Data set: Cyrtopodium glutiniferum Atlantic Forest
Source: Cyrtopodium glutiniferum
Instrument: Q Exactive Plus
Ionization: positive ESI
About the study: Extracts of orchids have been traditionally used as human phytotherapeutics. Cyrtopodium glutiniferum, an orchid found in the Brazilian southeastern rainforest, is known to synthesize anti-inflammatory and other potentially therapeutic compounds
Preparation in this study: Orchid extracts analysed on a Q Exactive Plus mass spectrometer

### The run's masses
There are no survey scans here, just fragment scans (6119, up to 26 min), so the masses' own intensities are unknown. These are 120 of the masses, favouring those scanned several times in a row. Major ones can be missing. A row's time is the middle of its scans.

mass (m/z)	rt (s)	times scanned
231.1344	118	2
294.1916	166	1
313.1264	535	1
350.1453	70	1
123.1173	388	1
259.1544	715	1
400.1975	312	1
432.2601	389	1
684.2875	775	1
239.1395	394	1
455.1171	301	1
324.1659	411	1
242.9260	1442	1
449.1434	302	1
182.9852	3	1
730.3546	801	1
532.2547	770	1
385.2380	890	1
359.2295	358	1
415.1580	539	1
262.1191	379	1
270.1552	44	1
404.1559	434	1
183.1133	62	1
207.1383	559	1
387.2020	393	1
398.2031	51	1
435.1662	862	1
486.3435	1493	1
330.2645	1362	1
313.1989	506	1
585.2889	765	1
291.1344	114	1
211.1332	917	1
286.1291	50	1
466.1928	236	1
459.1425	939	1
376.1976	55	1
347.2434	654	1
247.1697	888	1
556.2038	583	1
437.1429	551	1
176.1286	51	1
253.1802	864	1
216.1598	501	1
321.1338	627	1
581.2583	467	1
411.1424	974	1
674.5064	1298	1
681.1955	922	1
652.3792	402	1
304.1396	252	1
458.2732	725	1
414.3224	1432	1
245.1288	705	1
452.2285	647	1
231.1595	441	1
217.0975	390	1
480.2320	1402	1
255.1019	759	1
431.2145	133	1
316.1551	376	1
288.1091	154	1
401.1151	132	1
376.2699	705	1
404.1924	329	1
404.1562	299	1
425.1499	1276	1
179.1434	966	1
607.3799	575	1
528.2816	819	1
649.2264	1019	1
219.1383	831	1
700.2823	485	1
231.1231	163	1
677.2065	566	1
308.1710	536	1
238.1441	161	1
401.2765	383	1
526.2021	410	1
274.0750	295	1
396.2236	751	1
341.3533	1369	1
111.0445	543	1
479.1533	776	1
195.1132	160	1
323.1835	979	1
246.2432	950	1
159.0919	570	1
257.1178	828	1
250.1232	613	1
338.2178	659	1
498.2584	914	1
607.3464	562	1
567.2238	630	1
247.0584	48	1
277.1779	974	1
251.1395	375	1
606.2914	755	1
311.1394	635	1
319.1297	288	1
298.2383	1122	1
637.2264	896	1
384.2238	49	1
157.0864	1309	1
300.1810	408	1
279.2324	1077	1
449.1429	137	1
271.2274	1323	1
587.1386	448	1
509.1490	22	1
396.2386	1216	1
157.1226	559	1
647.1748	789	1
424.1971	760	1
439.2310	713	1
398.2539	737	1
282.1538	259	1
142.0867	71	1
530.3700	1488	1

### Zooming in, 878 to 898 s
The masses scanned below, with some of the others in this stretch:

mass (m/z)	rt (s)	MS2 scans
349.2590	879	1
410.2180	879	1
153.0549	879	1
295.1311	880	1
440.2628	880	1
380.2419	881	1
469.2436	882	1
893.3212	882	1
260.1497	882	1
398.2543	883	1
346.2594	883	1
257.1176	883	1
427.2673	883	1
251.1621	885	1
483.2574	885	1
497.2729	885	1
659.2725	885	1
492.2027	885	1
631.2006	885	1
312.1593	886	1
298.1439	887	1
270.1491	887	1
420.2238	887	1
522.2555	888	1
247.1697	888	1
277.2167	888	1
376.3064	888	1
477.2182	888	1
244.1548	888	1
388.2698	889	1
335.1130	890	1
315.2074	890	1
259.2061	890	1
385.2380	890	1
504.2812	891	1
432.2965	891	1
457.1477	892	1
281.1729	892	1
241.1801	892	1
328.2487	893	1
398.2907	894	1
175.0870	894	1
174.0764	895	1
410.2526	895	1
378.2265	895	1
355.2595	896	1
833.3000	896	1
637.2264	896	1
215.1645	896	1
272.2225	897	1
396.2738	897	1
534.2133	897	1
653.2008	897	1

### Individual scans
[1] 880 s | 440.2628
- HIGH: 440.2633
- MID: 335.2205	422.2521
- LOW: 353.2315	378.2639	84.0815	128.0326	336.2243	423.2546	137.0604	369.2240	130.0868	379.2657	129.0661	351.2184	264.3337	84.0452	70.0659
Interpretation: Assigned product ions: 378.2639 C20H37NNaO4+, 353.2315 C18H34NaO5+, 335.2205 C18H32NaO4+. Likely formula C21H39NO7 ([M+Na]+, ion C21H39NNaO7+). (p = 0.98)

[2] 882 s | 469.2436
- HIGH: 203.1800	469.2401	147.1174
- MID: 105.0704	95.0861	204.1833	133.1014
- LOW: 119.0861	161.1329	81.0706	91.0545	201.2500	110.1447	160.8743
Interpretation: Fragments with one fitting formula: 147.1174 C11H15+, 119.0861 C9H11+, 105.0704 C8H9+, 95.0861 C7H11+, 81.0706 C6H9+.

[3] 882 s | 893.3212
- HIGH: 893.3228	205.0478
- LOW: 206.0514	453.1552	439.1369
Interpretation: Assigned ions: 453.1552 C23H26NaO8+, 205.0478 C9H10NaO4+. Best ion formula, uncertain: C44H54NaO18+. (p = 0.67).
Structure candidates for C44H54O18 [M+Na]+, most likely first:
  COc1cc(C(O)C(CO)Oc2c(OC)cc(C3OCC4C(c5cc(OC)c(OC(CO)C(O)c6cc(OC)c(O)c(OC)c6)c(OC)c5)OCC34)cc2OC)cc(OC)c1O (in silico) (14%)
  other (86%)

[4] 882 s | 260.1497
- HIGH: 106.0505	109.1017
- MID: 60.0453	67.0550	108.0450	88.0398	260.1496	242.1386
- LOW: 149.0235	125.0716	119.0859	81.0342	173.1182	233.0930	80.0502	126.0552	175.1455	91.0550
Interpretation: Likely formula C12H21NO5 ([M+H]+, ion C12H22NO5+). (p = 0.95)

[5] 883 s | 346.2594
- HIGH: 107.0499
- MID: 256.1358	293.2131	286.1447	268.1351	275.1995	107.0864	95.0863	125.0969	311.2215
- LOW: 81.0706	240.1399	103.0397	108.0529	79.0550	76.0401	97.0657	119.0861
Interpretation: Fragment formulas: 293.2131 C18H29O3+, 107.0864 C8H11+, 107.0499 C7H7O+. Likely formula C18H32O5 ([M+NH4]+, ion C18H36NO5+). (p = 0.91)

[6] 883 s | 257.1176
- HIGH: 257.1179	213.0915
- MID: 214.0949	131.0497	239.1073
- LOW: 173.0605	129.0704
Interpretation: Fragment formulas: 239.1073 C16H15O2+, 213.0915 C14H13O2+, 131.0497 C9H7O+. Composition C16H17O3+; not identified further. (p = 1.00)

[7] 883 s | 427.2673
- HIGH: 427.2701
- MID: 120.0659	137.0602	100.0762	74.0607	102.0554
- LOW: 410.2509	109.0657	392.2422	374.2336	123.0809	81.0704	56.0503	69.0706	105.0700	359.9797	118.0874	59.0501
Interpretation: Fragments with one fitting formula: 120.0659 C4H10NO3+, 109.0657 C7H9O+, 102.0554 C4H8NO2+, 100.0762 C5H10NO+, 74.0607 C3H8NO+.

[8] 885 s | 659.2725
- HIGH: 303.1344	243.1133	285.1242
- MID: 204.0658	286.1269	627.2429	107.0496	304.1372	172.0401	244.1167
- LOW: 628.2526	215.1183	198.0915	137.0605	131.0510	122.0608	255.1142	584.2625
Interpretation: Likely formula C35H38N4O9 ([M+H]+, ion C35H39N4O9+). (p = 0.91). Likely class: Tetrapyrroles and derivatives.
Structure candidates for C35H38N4O9 [M+H]+, most likely first:
  COC(=O)C1C(=O)c2c([nH]c(Cc3[nH]c(C=O)c(C)c3CCO)c2C)C1c1[nH]c(C=C2NC(=O)C(C3CO3)=C2C)c(C)c1CCC(=O)O (in silico) (10%)
  other (90%)

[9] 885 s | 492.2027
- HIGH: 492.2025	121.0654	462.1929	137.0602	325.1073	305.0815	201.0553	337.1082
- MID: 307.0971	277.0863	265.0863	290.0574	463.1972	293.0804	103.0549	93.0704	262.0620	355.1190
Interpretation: Precursor loses CH2O to 462.1929. Tentatively COc1cc(C2Oc3c(OC)cc(C=CC(=O)NCCc4ccc(O)cc4)cc3C2CO)ccc1O (C28H29NO7, [M+H]+). (p = 0.52). Likely class: 2-arylbenzofuran flavonoids.
Structure candidates for C28H29NO7 [M+H]+, most likely first:
  COc1cc(C2Oc3c(OC)cc(C=CC(=O)NCCc4ccc(O)cc4)cc3C2CO)ccc1O (52%)
  other (48%)

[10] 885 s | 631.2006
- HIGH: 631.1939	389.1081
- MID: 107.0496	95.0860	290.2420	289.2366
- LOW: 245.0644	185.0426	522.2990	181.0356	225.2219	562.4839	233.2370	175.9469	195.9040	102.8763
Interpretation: Fragments with one fitting formula: 107.0496 C7H7O+, 95.0860 C7H11+.

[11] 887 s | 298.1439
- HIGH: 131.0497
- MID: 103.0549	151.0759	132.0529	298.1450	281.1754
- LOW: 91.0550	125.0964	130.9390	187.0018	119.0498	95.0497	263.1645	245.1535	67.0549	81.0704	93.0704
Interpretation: Fragments: 151.0759 C9H11O2+, 131.0497 C9H7O+, 103.0549 C8H7+, 91.0550 C7H7+. Composition C18H20NO3+; not identified further. (p = 1.00)

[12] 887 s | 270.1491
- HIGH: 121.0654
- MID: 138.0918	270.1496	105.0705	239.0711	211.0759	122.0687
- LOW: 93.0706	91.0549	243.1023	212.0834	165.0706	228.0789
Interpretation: Lipid FA 9:4 amide of tyramine (C17H19NO2, [M+H]+), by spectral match. Double-bond position and branching are not determined.

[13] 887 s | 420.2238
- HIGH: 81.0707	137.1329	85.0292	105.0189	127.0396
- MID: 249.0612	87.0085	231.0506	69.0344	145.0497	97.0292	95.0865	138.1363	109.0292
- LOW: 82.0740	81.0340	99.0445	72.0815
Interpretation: Assigned ions: 137.1329 C10H17+, 81.0707 C6H9+. Likely formula C19H30O9 ([M+NH4]+, ion C19H34NO9+). (p = 0.96).
Structure candidates for C19H30O9 [M+NH4]+, most likely first:
  C=CC(C)(CCC=C(C)C)OC1OC(COC(=O)CC(=O)O)C(O)C(O)C1O (44%)
  CC(C)=CCCC(C)=CCOC1OC(COC(=O)CC(=O)O)C(O)C(O)C1O (33%)
  other (23%)

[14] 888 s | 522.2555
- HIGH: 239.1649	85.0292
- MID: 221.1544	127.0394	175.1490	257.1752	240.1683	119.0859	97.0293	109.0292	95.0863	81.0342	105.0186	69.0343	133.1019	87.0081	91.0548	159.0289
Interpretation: Assigned ions: 239.1649 C14H23O3+, 221.1544 C14H21O2+, 85.0292 C4H5O2+. Likely formula C23H36O12 ([M+NH4]+, ion C23H40NO12+). (p = 0.99)

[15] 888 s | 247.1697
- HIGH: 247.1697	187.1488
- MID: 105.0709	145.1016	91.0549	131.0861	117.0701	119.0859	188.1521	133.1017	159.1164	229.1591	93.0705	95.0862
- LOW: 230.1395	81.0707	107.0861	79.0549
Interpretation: Fragments: 187.1488 C14H19+, 145.1016 C11H13+, 105.0709 C8H9+, 91.0549 C7H7+. Composition C16H23O2+; not identified further. (p = 1.00)

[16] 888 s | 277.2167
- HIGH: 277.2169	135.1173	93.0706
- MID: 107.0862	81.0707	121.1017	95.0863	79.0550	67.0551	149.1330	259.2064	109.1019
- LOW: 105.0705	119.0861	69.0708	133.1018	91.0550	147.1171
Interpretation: Fragments: 135.1173 C10H15+, 121.1017 C9H13+, 107.0862 C8H11+, 95.0863 C7H11+, 93.0706 C7H9+, 81.0707 C6H9+. Composition C18H29O2+; not identified further. (p = 1.00)

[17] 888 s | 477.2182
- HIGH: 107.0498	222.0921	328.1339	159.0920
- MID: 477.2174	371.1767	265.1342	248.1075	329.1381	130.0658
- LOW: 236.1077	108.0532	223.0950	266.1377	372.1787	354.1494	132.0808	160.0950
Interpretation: Fragments: 371.1767 C24H23N2O2+, 222.0921 C15H12NO+, 159.0920 C10H11N2+, 107.0498 C7H7O+. Likely formula C31H28N2O3 ([M+H]+, ion C31H29N2O3+). (p = 0.91)

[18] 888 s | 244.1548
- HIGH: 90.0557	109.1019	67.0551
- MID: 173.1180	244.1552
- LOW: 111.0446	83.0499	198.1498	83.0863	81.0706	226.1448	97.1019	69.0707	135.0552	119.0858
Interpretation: Composition C12H22NO4+; not identified further. (p = 1.00) Likely class: Carboxylic acids and derivatives.

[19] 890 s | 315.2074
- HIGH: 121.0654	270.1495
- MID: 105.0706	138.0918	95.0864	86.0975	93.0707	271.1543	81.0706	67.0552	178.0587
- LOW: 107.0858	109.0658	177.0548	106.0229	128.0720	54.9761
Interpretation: Likely formula C19H23NO2 ([M+NH4]+, ion C19H27N2O2+). (p = 0.75)

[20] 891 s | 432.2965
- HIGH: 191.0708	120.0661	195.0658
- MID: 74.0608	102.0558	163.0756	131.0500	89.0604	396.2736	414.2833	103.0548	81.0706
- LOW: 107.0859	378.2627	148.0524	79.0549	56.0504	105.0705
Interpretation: Likely formula C22H41NO7 ([M+H]+, ion C22H42NO7+). (p = 0.83) Likely class: Carboxylic acids and derivatives. A better scan would help confirm this.

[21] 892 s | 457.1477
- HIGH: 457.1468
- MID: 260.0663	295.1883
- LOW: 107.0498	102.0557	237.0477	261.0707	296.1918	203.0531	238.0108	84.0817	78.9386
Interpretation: Likely formula C22H26O9 ([M+Na]+, ion C22H26NaO9+). A better scan would help confirm this. (p = 0.79)

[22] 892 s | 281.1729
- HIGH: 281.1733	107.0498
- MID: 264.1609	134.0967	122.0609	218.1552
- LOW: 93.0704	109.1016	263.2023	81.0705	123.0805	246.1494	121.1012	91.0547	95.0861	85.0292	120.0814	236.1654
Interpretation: Best ion formula, uncertain: C14H26NaO4+. The call may need more than this one scan. (p = 0.71)

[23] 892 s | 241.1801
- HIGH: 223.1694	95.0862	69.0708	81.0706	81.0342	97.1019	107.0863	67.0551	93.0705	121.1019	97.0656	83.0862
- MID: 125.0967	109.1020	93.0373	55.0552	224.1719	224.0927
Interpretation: Precursor loses H2O to 223.1694. Composition C14H25O3+; not identified further. (p = 0.99)

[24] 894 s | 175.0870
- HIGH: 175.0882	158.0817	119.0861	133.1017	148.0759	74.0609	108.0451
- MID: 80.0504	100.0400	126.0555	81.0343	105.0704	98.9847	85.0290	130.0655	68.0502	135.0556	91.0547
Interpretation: Precursor loses HCN to 148.0759, CH3NO to 130.0655. Best ion formula, uncertain: C10H11N2O+. The call may need more than this one scan. (p = 0.79)

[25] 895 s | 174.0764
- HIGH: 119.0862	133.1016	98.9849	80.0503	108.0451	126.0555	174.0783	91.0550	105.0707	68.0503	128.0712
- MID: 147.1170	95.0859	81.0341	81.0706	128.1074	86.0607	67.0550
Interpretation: Precursor loses CH2O2 to 128.0712. Best ion formula, uncertain: C7H12NO4+.

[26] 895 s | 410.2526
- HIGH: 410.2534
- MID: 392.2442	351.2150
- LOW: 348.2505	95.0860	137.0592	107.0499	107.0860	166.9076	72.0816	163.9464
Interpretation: Precursor loses H2O to 392.2442. Best ion formula, uncertain: C20H37NNaO6+. (p = 0.74).
Structure candidates for C20H37NO6 [M+Na]+, most likely first:
  CC1NC(CC(CC=O)C(O)CCCCCCC(O)CC(=O)O)CCC1O (19%)
  other (81%)

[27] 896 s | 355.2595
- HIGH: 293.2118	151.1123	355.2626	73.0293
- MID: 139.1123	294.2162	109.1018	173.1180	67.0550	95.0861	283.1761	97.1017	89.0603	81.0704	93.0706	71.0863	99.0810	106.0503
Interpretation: Peaks explained: 293.2118 C18H29O3+, 151.1123 C10H15O+. Best ion formula, uncertain: C19H35N2O4+. (p = 0.65)

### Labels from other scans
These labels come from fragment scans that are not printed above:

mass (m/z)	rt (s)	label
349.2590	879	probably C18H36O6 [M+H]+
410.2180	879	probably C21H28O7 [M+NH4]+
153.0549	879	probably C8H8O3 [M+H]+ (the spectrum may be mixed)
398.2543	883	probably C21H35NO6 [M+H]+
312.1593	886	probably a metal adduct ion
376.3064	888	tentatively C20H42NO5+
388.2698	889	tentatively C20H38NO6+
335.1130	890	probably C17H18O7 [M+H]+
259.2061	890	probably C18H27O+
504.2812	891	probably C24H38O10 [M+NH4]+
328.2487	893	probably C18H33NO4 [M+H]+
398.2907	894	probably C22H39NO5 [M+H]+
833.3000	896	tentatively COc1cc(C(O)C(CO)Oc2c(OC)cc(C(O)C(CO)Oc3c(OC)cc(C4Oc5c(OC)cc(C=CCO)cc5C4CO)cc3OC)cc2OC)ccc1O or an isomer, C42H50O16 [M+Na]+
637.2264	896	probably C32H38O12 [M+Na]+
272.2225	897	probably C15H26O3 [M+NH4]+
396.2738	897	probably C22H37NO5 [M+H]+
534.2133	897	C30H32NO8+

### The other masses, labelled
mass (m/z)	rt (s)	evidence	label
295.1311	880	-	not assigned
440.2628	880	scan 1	probably C21H39NO7 [M+Na]+
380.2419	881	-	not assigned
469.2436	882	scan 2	not assigned
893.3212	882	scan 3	tentatively C44H54NaO18+
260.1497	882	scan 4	probably C12H21NO5 [M+H]+
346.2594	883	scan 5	probably C18H32O5 [M+NH4]+
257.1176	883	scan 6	C16H17O3+
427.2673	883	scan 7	not assigned
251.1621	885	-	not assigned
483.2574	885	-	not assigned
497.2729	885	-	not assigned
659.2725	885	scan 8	probably C35H38N4O9 [M+H]+
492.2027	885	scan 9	tentatively COc1cc(C2Oc3c(OC)cc(C=CC(=O)NCCc4ccc(O)cc4)cc3C2CO)ccc1O, C28H29NO7 [M+H]+
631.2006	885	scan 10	not assigned
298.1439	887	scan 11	C18H20NO3+
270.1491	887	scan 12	putatively FA 9:4 amide of tyramine, C17H19NO2 [M+H]+
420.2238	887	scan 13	probably C19H30O9 [M+NH4]+
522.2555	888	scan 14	probably C23H36O12 [M+NH4]+
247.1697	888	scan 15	C16H23O2+
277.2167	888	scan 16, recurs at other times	C18H29O2+ (perhaps background, or a peak's tail)
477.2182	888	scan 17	probably C31H28N2O3 [M+H]+
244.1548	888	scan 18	C12H22NO4+
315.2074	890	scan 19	probably C19H23NO2 [M+NH4]+
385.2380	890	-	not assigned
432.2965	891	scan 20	probably C22H41NO7 [M+H]+
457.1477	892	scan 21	probably C22H26O9 [M+Na]+
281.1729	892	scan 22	tentatively C14H26NaO4+
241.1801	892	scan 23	C14H25O3+
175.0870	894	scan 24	tentatively C10H11N2O+
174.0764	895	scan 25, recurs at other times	tentatively C7H12NO4+ (perhaps background, or a peak's tail)
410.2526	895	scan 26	tentatively C20H37NNaO6+
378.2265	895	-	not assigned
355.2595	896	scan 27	tentatively C19H35N2O4+
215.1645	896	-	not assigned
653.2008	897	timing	probably [M+K]+ of the molecule that gives 637.2264 (C32H38O12)

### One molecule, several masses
- At 896 s, 2 masses probably come from one molecule, C32H38O12: 637.2264 [M+Na]+ and 653.2008 [M+K]+.